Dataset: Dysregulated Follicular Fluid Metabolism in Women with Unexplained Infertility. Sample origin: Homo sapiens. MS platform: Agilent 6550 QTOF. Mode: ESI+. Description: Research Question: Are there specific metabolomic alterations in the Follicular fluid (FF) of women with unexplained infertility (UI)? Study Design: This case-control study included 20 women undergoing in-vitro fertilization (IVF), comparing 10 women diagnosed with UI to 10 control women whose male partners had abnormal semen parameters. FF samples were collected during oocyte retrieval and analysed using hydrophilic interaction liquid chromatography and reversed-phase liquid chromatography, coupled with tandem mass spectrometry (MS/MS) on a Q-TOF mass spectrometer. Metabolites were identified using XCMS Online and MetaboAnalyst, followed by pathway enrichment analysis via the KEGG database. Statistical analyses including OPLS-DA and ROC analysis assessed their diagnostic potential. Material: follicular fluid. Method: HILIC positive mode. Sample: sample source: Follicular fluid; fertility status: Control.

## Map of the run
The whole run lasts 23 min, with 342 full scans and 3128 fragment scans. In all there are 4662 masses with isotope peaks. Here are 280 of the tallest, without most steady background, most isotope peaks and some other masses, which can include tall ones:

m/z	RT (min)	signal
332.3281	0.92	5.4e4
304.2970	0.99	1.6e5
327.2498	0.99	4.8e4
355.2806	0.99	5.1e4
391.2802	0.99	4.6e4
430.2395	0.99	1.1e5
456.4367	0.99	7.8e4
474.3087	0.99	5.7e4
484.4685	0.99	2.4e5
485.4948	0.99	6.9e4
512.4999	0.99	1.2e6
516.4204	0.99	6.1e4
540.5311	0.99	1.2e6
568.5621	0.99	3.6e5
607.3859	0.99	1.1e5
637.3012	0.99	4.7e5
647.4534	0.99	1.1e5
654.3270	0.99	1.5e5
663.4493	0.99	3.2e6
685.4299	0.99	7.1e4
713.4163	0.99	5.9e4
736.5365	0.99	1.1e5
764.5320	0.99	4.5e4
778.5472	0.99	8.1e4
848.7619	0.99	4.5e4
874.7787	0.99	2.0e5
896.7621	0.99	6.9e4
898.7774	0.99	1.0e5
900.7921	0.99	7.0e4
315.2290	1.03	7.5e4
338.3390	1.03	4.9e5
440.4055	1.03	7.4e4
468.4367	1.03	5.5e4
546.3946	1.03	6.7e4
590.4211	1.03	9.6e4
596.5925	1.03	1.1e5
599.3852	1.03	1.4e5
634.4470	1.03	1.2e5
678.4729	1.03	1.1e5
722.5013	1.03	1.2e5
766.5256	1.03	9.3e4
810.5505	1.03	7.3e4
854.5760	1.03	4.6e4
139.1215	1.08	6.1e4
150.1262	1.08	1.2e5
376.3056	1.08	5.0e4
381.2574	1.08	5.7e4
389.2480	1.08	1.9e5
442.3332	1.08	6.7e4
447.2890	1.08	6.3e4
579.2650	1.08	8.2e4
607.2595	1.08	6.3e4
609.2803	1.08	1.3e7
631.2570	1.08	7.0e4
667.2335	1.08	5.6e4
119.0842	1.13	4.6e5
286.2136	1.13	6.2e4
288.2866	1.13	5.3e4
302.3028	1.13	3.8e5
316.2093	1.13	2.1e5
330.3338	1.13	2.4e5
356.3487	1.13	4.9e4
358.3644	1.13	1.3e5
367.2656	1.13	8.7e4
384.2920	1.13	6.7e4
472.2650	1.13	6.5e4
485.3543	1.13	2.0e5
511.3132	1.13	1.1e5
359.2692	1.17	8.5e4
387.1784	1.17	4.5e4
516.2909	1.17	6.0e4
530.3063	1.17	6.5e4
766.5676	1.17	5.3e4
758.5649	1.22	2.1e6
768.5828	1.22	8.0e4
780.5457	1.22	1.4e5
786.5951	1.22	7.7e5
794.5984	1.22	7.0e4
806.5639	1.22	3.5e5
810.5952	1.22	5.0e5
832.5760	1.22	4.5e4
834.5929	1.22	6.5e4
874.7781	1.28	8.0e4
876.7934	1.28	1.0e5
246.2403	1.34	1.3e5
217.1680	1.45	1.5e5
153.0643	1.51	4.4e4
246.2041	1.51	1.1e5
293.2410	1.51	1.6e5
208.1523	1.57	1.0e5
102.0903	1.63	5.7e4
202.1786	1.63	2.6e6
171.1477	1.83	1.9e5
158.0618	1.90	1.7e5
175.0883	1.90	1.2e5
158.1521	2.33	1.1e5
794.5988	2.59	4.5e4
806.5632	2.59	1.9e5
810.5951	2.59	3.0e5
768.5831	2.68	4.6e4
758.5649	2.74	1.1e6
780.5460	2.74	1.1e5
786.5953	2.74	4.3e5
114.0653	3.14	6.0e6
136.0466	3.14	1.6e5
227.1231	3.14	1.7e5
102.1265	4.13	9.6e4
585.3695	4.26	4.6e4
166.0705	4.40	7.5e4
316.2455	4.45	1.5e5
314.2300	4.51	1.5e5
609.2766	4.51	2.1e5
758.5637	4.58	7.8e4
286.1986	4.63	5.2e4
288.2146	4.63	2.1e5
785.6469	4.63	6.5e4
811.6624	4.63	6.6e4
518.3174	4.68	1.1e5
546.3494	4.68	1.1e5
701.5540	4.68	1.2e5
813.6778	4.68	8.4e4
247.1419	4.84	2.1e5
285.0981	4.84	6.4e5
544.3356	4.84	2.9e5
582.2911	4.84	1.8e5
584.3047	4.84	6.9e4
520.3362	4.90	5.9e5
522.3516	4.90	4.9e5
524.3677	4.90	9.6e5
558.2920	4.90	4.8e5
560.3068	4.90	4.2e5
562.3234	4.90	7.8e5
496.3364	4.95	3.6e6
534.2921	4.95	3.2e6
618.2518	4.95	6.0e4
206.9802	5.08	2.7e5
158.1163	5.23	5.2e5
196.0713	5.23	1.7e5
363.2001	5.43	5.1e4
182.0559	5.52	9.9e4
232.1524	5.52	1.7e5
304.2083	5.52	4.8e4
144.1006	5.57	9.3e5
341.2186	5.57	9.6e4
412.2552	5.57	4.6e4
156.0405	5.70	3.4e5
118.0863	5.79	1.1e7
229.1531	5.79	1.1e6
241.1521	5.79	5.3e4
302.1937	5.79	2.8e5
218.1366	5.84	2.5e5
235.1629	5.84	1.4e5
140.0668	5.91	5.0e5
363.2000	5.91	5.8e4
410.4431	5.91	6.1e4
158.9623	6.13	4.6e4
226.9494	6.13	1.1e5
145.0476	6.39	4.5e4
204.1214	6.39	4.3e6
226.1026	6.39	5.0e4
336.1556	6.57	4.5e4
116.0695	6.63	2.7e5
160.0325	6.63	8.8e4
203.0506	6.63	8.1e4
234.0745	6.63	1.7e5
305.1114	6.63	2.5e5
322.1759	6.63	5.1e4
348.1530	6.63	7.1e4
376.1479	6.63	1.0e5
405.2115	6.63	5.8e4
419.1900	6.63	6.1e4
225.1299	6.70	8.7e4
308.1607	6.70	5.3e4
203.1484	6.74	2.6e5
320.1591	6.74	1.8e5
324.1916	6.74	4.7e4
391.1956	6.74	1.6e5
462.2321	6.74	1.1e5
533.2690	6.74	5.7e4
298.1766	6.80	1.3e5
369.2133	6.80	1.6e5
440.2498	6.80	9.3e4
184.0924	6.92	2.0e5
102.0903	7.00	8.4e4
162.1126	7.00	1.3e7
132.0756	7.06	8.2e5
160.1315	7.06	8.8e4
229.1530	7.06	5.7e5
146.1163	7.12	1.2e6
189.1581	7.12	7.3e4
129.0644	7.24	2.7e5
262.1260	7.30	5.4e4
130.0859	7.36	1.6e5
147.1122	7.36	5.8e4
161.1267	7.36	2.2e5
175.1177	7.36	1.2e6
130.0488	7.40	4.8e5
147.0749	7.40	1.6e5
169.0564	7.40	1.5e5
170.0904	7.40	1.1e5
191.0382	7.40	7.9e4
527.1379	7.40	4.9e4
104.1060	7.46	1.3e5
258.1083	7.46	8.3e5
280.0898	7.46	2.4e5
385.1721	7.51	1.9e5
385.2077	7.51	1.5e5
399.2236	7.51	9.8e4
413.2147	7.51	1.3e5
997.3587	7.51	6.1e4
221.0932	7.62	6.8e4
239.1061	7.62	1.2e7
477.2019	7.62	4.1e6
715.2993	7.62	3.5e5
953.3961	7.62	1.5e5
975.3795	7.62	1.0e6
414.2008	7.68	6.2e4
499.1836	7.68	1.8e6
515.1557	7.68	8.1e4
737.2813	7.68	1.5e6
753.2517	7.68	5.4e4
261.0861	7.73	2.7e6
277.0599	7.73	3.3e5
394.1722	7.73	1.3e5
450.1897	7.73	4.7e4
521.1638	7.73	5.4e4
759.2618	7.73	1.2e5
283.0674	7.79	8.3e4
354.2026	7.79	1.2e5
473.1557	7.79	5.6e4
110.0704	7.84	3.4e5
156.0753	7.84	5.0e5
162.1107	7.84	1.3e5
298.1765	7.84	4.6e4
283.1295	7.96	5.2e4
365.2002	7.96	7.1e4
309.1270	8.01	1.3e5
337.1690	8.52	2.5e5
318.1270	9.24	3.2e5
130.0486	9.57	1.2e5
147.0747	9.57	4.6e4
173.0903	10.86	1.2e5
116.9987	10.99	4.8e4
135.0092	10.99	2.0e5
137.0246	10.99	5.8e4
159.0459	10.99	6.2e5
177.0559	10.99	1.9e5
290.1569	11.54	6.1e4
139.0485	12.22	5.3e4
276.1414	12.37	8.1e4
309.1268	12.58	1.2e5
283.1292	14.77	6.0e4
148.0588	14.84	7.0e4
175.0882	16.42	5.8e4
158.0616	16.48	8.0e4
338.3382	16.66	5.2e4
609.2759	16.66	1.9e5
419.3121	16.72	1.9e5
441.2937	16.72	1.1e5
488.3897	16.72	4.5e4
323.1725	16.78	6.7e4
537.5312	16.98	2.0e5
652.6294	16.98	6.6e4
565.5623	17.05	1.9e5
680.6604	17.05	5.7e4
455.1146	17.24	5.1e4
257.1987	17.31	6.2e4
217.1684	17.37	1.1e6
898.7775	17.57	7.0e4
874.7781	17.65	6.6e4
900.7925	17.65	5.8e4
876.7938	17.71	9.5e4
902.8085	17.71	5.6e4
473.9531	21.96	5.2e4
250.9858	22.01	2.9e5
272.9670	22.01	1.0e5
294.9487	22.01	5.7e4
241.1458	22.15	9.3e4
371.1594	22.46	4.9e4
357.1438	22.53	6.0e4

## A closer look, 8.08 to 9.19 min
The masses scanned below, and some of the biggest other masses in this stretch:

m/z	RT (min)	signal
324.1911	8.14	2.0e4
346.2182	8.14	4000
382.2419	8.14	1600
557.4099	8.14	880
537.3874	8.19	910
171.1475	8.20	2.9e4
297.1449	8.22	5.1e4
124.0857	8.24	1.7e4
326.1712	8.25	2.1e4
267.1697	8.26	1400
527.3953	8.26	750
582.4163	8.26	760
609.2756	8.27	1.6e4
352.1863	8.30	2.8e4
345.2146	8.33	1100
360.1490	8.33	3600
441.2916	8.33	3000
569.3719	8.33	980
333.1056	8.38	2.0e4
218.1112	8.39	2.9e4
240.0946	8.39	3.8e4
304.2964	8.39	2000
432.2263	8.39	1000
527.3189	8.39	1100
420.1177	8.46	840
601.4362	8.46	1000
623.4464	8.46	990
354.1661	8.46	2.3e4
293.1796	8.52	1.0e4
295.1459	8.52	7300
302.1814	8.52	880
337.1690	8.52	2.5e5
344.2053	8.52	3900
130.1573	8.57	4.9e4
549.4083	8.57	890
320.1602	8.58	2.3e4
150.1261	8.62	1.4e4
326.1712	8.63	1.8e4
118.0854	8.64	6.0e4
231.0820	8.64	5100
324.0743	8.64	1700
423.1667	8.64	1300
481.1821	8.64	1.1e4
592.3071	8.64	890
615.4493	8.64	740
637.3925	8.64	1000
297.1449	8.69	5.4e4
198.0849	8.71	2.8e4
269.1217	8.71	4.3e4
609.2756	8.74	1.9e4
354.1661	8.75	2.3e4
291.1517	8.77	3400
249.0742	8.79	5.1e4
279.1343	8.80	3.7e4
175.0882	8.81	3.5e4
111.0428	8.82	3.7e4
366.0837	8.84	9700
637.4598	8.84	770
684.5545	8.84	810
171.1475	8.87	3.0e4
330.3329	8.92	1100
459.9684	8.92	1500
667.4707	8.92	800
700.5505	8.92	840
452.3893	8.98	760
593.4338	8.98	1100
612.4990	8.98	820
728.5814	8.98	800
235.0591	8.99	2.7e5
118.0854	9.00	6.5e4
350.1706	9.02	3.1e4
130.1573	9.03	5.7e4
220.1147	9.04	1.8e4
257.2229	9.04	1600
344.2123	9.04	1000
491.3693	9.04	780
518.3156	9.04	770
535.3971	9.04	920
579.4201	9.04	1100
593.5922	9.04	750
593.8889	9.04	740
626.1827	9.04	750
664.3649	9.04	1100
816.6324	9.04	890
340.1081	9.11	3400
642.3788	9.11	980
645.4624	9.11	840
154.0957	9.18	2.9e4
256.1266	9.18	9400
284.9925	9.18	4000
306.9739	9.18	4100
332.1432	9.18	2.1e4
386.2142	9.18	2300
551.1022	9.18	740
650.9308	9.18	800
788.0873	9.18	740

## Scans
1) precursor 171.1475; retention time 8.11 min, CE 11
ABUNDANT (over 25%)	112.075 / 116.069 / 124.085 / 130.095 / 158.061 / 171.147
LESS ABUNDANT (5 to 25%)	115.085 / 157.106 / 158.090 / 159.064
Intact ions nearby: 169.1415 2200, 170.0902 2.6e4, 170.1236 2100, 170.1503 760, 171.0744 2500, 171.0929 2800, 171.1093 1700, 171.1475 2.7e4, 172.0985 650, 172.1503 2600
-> Precursor loses C3H9N to 112.075. By mass alone: 115.085 C5H11N2O+, 112.075 C6H10NO+.

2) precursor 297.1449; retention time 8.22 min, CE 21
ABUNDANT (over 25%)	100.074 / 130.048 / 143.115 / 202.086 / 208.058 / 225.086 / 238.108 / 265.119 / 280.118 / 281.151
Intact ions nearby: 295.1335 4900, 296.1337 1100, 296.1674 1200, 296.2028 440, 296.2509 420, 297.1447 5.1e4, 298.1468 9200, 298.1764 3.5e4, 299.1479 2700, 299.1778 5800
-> Candidate ion formulas, none certain: C11H25N2O5S+ 0.29. Precursor loses NH3 to 280.118, CH4O to 265.119.

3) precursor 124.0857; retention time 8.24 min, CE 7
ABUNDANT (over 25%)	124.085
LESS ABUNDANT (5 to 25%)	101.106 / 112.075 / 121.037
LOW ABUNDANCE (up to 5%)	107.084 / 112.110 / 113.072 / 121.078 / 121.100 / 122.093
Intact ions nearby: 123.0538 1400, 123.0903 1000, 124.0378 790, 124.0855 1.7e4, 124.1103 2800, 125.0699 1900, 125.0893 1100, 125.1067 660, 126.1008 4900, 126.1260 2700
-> Best ion formula, uncertain: C6H10N3+. May be an in-source fragment.

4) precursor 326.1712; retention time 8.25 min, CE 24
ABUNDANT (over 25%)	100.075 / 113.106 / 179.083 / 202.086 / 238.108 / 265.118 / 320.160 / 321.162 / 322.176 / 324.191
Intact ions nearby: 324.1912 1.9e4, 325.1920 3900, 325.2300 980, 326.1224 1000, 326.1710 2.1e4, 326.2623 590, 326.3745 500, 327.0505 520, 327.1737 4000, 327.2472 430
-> By mass alone: 113.106 C6H13N2+.

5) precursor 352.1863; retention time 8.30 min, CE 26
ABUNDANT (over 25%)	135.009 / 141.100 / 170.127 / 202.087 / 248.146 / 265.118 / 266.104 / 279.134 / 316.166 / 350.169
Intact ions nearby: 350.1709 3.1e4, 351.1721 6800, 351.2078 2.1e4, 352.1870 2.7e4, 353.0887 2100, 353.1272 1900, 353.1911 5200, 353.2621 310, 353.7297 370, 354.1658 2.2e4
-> Precursor loses 2 H2O to 316.166. By mass alone: 170.127 C8H16N3O+.

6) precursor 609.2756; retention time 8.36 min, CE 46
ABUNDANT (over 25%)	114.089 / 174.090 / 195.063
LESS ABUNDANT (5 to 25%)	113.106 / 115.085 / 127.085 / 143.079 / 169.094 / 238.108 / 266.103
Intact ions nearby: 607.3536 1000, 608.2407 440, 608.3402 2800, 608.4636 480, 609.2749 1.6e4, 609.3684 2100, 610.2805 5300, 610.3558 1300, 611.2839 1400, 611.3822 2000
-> Tentatively Reserpine, COC(=O)C1C2CC3c4[nH]c5cc(OC)ccc5c4CCN3CC2CC(OC(=O)c2cc(OC)c(OC)c(OC)c2)C1OC (C33H40N2O9, [M+H]+). Confidence 0.61.
Possible structures for C33H40N2O9 [M+H]+ (probability): Reserpine, COC(=O)C1C2CC3c4[nH]c5cc(OC)ccc5c4CCN3CC2CC(OC(=O)c2cc(OC)c(OC)c(OC)c2)C1OC (0.61); Methoserpidine, COC(=O)C1C2CC3c4[nH]c5ccc(OC)cc5c4CCN3CC2CC(OC(=O)c2cc(OC)c(OC)c(OC)c2)C1OC (0.12); something else (0.27)
Assigned peaks: 266.103: C16H14N2O2+•; 238.108: C15H14N2O+•; 195.063: C10H11O4+; 174.090: C11H12NO+; 127.085: C6H11N2O+; 115.085: C5H11N2O+; 114.089: C6H12NO+; 113.106: C6H13N2+

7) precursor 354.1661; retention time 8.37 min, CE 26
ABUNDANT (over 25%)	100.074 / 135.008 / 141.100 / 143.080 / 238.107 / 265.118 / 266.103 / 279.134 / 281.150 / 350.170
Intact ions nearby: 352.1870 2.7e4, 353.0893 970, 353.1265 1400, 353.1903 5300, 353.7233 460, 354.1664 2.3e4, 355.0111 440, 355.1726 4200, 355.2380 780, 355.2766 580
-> Precursor loses C2H5NO2 to 279.134. By mass alone: 143.080 C6H11N2O2+.

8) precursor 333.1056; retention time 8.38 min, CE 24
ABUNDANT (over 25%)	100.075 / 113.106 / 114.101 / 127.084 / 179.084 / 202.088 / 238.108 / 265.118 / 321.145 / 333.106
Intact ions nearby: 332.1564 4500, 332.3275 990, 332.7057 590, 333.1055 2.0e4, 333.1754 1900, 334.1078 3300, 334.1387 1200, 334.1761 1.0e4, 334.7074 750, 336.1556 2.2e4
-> By mass alone: 113.106 C6H13N2+.

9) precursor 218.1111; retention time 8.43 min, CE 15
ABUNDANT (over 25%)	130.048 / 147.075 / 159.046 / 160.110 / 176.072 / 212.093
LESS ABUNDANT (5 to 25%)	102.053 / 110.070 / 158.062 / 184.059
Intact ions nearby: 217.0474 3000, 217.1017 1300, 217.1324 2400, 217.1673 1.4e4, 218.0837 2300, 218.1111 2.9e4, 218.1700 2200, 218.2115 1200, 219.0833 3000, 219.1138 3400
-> [M+H]+ of C8H15N3O4; a weak lead is Alanyl-l-glutamine, CC(N)C(=O)NC(CCC(N)=O)C(=O)O or something close to it.

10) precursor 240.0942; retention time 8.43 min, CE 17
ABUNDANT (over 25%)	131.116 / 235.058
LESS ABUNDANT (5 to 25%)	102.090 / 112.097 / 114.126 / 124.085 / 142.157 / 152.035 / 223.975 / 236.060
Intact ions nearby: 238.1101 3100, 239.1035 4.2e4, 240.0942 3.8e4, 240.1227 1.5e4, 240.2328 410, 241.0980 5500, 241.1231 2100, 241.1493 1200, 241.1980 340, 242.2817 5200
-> Appears at about the same time as scan 9, and together they fit one molecule, C8H15N3O4, as [M+H]+ there and [M+Na]+ here. So this ion is probably C8H15N3NaO4+.

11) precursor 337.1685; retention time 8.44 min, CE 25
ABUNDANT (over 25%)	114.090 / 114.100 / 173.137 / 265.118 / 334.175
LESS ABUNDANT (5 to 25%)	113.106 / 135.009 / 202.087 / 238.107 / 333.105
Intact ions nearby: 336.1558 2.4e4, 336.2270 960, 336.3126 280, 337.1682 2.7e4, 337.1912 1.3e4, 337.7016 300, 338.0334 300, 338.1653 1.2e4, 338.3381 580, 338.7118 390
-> By mass alone: 113.106 C6H13N2+.

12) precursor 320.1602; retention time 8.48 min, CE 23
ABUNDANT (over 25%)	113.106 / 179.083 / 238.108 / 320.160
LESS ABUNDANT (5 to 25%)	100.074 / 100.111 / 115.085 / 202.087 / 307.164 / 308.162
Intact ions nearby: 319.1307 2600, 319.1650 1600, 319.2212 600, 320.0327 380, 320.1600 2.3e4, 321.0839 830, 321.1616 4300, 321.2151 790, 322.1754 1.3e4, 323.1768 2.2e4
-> By mass alone: 115.085 C5H11N2O+, 113.106 C6H13N2+, 100.111 C6H14N+.

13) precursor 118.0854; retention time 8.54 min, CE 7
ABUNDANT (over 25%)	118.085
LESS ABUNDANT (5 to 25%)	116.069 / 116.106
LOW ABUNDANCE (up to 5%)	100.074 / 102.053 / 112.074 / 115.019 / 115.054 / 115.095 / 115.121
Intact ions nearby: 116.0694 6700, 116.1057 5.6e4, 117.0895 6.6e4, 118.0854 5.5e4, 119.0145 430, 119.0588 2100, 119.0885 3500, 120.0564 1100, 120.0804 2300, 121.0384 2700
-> Ion formula C5H12NO2+; adduct and structure open.

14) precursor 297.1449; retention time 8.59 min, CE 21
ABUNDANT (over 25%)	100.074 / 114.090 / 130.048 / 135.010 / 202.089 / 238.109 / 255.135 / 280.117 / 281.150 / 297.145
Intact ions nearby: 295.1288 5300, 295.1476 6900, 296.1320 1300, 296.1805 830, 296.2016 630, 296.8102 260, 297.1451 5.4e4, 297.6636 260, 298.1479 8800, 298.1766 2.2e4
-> Candidate ion formulas, none certain: C11H25N2O5S+ 0.27. Precursor loses NH3 to 280.117, C2H2O to 255.135.

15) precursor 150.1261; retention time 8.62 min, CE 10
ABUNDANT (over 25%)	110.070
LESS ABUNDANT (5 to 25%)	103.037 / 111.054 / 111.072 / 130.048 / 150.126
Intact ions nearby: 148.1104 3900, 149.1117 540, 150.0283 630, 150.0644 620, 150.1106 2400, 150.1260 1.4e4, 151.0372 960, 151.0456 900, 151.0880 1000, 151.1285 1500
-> Not annotated.

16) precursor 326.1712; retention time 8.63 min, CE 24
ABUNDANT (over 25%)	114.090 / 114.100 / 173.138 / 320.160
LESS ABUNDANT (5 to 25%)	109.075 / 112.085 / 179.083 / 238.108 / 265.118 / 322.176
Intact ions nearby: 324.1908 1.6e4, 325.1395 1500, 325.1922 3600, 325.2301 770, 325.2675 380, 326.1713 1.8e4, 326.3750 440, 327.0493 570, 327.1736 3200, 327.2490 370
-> By mass alone: 173.138 C7H17N4O+, 112.085 C5H10N3+, 109.075 C6H9N2+.

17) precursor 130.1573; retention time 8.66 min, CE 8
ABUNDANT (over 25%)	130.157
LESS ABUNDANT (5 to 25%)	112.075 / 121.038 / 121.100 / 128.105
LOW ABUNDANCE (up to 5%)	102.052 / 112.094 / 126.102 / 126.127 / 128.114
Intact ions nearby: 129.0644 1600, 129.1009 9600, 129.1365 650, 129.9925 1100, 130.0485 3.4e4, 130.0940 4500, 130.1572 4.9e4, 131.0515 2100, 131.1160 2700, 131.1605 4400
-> Unassigned.

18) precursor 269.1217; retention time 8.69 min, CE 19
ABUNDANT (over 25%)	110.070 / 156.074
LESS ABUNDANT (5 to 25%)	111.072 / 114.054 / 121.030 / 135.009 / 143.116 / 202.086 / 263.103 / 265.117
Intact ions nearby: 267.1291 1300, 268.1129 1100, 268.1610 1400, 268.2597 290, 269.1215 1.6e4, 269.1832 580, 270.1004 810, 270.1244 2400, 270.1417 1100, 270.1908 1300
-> [M+H]+ of C11H16N4O4; a weak lead is N-Acetyl-L-carnosine, CC(=O)NCCC(=O)NC(Cc1cnc[nH]1)C(=O)O or something close to it. Confidence 0.69.
Possible structures for C11H16N4O4 [M+H]+ (probability): N-Acetyl-L-carnosine, CC(=O)NCCC(=O)NC(Cc1cnc[nH]1)C(=O)O (0.10); something else (0.90)
Assigned peaks: 143.116: C7H15N2O+; 114.054: C5H8NO2+; 110.070: C5H8N3+

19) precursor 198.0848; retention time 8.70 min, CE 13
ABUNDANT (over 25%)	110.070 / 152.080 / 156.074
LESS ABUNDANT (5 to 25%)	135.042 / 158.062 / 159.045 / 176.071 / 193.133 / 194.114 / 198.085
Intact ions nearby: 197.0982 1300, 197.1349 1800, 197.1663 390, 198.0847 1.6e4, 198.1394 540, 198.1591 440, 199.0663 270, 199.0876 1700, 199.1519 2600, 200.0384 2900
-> Best ion formula, uncertain: C8H12N3O3+. Confidence 0.68. Likely class: Carboxylic acids and derivatives.
Assigned peaks: 198.085: C8H12N3O3+ precursor; 152.080: C7H10N3O+; 135.042: C6H5N3O+•; 110.070: C5H8N3+

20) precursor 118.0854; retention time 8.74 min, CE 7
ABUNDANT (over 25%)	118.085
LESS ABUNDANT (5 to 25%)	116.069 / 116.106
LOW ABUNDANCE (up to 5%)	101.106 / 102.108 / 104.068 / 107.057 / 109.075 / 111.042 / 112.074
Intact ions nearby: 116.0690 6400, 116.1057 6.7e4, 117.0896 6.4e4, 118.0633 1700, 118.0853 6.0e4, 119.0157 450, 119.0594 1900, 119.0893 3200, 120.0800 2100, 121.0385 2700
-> Ion formula C5H12NO2+; adduct and structure open.

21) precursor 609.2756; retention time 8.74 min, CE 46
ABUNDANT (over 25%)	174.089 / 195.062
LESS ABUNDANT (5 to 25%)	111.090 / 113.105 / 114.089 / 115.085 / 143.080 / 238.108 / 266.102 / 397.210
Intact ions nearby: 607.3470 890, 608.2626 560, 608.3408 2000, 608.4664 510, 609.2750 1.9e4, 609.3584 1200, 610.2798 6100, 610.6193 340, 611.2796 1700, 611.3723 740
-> Tentatively Reserpine, COC(=O)C1C2CC3c4[nH]c5cc(OC)ccc5c4CCN3CC2CC(OC(=O)c2cc(OC)c(OC)c(OC)c2)C1OC (C33H40N2O9, [M+H]+). Confidence 0.62.
Possible structures for C33H40N2O9 [M+H]+ (probability): Reserpine, COC(=O)C1C2CC3c4[nH]c5cc(OC)ccc5c4CCN3CC2CC(OC(=O)c2cc(OC)c(OC)c(OC)c2)C1OC (0.62); Methoserpidine, COC(=O)C1C2CC3c4[nH]c5ccc(OC)cc5c4CCN3CC2CC(OC(=O)c2cc(OC)c(OC)c(OC)c2)C1OC (0.12); something else (0.26)
Assigned peaks: 397.210: C23H29N2O4+; 266.102: C13H16NO5+; 238.108: C15H14N2O+•; 174.089: C11H12NO+; 143.080: C6H11N2O2+; 115.085: C5H11N2O+; 113.105: C6H13N2+

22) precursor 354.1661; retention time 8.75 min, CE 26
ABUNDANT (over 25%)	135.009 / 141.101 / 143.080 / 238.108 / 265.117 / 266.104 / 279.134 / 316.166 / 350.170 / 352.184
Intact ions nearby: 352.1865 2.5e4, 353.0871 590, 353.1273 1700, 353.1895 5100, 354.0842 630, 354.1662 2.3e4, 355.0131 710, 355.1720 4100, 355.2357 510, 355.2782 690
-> Precursor loses C2H5NO2 to 279.134. By mass alone: 143.080 C6H11N2O2+.

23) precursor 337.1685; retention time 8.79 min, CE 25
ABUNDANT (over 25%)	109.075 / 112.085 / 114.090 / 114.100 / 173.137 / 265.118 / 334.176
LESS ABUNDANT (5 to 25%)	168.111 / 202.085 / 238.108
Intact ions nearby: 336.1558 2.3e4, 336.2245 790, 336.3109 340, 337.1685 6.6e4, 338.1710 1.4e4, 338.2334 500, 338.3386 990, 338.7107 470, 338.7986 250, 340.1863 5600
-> By mass alone: 168.111 C8H14N3O+, 112.085 C5H10N3+, 109.075 C6H9N2+.

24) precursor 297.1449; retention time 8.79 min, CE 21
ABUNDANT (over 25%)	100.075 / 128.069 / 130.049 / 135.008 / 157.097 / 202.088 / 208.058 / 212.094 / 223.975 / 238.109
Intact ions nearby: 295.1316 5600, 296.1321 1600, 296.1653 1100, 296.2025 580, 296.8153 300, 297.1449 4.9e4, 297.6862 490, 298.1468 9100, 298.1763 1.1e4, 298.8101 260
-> By mass alone: 130.049 C5H8NO3+.

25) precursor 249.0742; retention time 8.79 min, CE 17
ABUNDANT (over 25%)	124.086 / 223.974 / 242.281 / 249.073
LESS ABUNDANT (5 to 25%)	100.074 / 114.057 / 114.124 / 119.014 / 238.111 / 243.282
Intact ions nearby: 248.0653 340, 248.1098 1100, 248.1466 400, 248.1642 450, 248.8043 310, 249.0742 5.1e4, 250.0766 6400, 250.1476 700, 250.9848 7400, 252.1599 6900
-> By mass alone: 124.086 C6H10N3+.

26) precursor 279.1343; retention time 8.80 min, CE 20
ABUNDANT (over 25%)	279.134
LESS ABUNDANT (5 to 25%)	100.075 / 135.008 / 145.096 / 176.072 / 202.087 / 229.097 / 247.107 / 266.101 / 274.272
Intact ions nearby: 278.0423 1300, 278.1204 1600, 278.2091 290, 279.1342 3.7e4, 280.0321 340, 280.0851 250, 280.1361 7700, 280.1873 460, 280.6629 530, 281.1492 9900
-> By mass alone: 145.096 C6H13N2O2+.

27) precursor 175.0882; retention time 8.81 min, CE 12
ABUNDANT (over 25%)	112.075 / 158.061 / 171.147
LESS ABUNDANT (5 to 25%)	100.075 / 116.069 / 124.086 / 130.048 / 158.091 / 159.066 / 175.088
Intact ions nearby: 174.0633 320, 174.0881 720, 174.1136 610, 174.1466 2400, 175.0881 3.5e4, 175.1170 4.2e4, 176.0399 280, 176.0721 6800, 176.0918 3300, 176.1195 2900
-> Precursor loses NH3 to 158.061. The spectrum may be mixed.

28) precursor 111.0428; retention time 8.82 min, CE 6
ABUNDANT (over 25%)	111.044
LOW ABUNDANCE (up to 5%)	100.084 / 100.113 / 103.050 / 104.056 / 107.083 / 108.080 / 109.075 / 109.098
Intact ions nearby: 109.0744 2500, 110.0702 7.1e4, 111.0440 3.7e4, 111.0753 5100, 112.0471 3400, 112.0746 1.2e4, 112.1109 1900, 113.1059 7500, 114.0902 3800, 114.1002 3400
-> Not annotated.

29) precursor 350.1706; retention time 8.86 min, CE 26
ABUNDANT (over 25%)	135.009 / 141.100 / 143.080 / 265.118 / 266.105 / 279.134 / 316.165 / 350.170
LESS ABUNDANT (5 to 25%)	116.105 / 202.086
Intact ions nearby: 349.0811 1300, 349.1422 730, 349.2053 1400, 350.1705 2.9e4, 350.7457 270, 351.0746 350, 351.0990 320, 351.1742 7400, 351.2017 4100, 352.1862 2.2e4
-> By mass alone: 143.080 C6H11N2O2+.

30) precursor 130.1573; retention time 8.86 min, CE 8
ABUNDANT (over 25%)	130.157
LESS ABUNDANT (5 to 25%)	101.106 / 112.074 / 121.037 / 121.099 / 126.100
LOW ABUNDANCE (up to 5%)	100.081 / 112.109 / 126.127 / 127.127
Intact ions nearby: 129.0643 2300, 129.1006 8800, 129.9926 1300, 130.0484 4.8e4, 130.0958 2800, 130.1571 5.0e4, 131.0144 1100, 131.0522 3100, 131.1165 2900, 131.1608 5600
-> Unknown. The spectrum may be mixed.

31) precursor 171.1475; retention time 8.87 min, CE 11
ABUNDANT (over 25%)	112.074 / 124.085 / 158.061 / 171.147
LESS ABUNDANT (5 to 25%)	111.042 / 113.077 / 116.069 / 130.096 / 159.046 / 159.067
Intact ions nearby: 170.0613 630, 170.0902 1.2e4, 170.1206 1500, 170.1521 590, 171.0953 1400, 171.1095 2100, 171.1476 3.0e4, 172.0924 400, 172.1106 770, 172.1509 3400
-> Best ion formula, uncertain: C9H19N2O+. This spectrum alone may not be enough to confirm it. Much of the strong signal is not assigned to this ion.

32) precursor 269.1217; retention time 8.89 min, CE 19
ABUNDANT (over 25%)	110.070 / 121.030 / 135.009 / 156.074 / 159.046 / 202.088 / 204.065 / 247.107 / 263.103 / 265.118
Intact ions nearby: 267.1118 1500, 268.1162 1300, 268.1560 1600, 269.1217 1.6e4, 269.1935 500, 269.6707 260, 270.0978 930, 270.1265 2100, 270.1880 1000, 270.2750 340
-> [M+H]+ of C11H16N4O4; a weak lead is N-Acetyl-L-carnosine, CC(=O)NCCC(=O)NC(Cc1cnc[nH]1)C(=O)O or something close to it. Much of the strong signal is not assigned to this ion.

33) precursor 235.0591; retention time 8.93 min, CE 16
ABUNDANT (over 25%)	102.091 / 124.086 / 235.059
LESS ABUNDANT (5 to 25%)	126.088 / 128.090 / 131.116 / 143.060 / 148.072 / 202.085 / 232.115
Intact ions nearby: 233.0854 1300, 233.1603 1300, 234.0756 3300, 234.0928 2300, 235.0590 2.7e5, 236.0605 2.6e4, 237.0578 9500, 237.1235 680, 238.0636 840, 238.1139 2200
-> By mass alone: 102.091 C5H12NO+.

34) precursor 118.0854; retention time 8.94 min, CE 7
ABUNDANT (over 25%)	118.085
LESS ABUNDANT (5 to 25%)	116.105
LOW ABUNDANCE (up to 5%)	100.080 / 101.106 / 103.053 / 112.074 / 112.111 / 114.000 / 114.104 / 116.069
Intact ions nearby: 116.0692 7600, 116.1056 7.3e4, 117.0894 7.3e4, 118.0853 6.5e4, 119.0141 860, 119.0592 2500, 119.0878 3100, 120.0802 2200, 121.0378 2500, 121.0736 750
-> Best ion formula, uncertain: C5H12NO2+.

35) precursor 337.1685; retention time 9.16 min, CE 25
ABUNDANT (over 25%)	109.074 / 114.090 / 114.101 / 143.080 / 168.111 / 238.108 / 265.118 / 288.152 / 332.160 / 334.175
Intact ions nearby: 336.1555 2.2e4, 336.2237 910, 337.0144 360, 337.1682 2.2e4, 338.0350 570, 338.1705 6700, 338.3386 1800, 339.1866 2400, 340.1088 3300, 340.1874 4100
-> By mass alone: 168.111 C8H14N3O+, 143.080 C6H11N2O2+, 114.101 C5H12N3+, 109.074 C6H9N2+.

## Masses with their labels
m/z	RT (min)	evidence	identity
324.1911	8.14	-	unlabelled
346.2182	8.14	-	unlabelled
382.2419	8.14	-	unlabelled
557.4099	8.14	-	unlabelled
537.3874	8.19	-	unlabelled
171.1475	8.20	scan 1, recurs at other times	unlabelled (perhaps background, or a peak's tail)
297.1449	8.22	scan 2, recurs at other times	unlabelled (perhaps background, or a peak's tail)
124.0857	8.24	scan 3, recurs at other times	tentatively C6H10N3+ (perhaps background, or a peak's tail)
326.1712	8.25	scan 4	unlabelled
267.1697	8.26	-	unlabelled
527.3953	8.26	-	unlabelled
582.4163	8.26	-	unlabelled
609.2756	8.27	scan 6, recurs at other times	tentatively Reserpine, C33H40N2O9 [M+H]+, often an added standard (perhaps background, or a peak's tail)
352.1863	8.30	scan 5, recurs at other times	unlabelled (perhaps background, or a peak's tail)
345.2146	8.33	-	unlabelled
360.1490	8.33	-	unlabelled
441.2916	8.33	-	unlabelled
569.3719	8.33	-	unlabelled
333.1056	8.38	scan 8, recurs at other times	unlabelled (perhaps background, or a peak's tail)
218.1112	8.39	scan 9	tentatively Alanyl-l-glutamine or an isomer, C8H15N3O4 [M+H]+
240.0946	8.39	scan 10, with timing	probably [M+Na]+ of the molecule that gives 218.1112 (tentatively Alanyl-l-glutamine or an isomer)
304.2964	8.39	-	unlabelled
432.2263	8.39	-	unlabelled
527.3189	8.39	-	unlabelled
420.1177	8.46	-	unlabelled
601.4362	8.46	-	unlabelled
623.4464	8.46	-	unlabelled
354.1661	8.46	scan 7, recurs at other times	unlabelled (perhaps background, or a peak's tail)
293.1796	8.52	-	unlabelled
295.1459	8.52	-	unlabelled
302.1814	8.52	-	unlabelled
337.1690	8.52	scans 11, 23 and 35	unlabelled
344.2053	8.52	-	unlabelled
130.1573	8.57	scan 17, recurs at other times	unlabelled (perhaps background, or a peak's tail)
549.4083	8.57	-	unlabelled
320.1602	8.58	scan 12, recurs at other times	unlabelled (perhaps background, or a peak's tail)
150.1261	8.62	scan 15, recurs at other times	unlabelled (perhaps background, or a peak's tail)
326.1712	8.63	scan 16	unlabelled
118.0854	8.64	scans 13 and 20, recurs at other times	probably C5H12NO2+ (perhaps background, or a peak's tail)
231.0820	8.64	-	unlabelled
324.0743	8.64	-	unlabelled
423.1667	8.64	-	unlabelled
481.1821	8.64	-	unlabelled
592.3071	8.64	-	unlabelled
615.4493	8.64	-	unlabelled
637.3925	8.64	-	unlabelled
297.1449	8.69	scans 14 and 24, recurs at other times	unlabelled (perhaps background, or a peak's tail)
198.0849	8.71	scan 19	tentatively C8H12N3O3+
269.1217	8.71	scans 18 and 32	tentatively N-Acetyl-L-carnosine or an isomer, C11H16N4O4 [M+H]+
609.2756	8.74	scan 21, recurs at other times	tentatively Reserpine, C33H40N2O9 [M+H]+, often an added standard (perhaps background, or a peak's tail)
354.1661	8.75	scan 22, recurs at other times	unlabelled (perhaps background, or a peak's tail)
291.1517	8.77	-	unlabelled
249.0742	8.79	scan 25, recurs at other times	unlabelled (perhaps background, or a peak's tail)
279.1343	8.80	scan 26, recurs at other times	unlabelled (perhaps background, or a peak's tail)
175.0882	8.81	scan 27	unlabelled
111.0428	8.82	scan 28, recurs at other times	unlabelled (perhaps background, or a peak's tail)
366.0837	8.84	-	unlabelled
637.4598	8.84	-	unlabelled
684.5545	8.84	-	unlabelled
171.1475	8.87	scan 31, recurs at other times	tentatively C9H19N2O+ (the spectrum may be mixed) (perhaps background, or a peak's tail)
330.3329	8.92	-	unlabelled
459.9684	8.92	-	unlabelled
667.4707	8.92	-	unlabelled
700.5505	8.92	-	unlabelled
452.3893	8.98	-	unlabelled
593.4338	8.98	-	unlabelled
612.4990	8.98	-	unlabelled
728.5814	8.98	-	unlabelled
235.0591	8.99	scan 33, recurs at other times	unlabelled (perhaps background, or a peak's tail)
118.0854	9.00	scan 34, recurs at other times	tentatively C5H12NO2+ (perhaps background, or a peak's tail)
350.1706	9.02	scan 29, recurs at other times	unlabelled (perhaps background, or a peak's tail)
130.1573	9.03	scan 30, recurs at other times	unlabelled (perhaps background, or a peak's tail)
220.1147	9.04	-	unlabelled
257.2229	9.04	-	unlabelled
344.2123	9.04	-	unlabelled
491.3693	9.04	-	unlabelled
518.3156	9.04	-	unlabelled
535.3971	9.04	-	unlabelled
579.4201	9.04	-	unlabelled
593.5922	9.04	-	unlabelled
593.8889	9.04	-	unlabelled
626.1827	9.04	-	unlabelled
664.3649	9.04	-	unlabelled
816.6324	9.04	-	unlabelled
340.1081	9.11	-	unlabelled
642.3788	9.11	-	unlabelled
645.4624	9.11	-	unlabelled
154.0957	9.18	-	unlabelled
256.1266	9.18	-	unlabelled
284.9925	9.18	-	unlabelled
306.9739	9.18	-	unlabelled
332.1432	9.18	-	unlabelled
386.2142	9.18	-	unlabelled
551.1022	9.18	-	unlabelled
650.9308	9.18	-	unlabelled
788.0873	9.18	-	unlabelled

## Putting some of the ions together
- At 8.39 min, 2 masses probably come from one molecule, tentatively Alanyl-l-glutamine or an isomer (C8H15N3O4): 218.1112 [M+H]+ and 240.0946 [M+Na]+.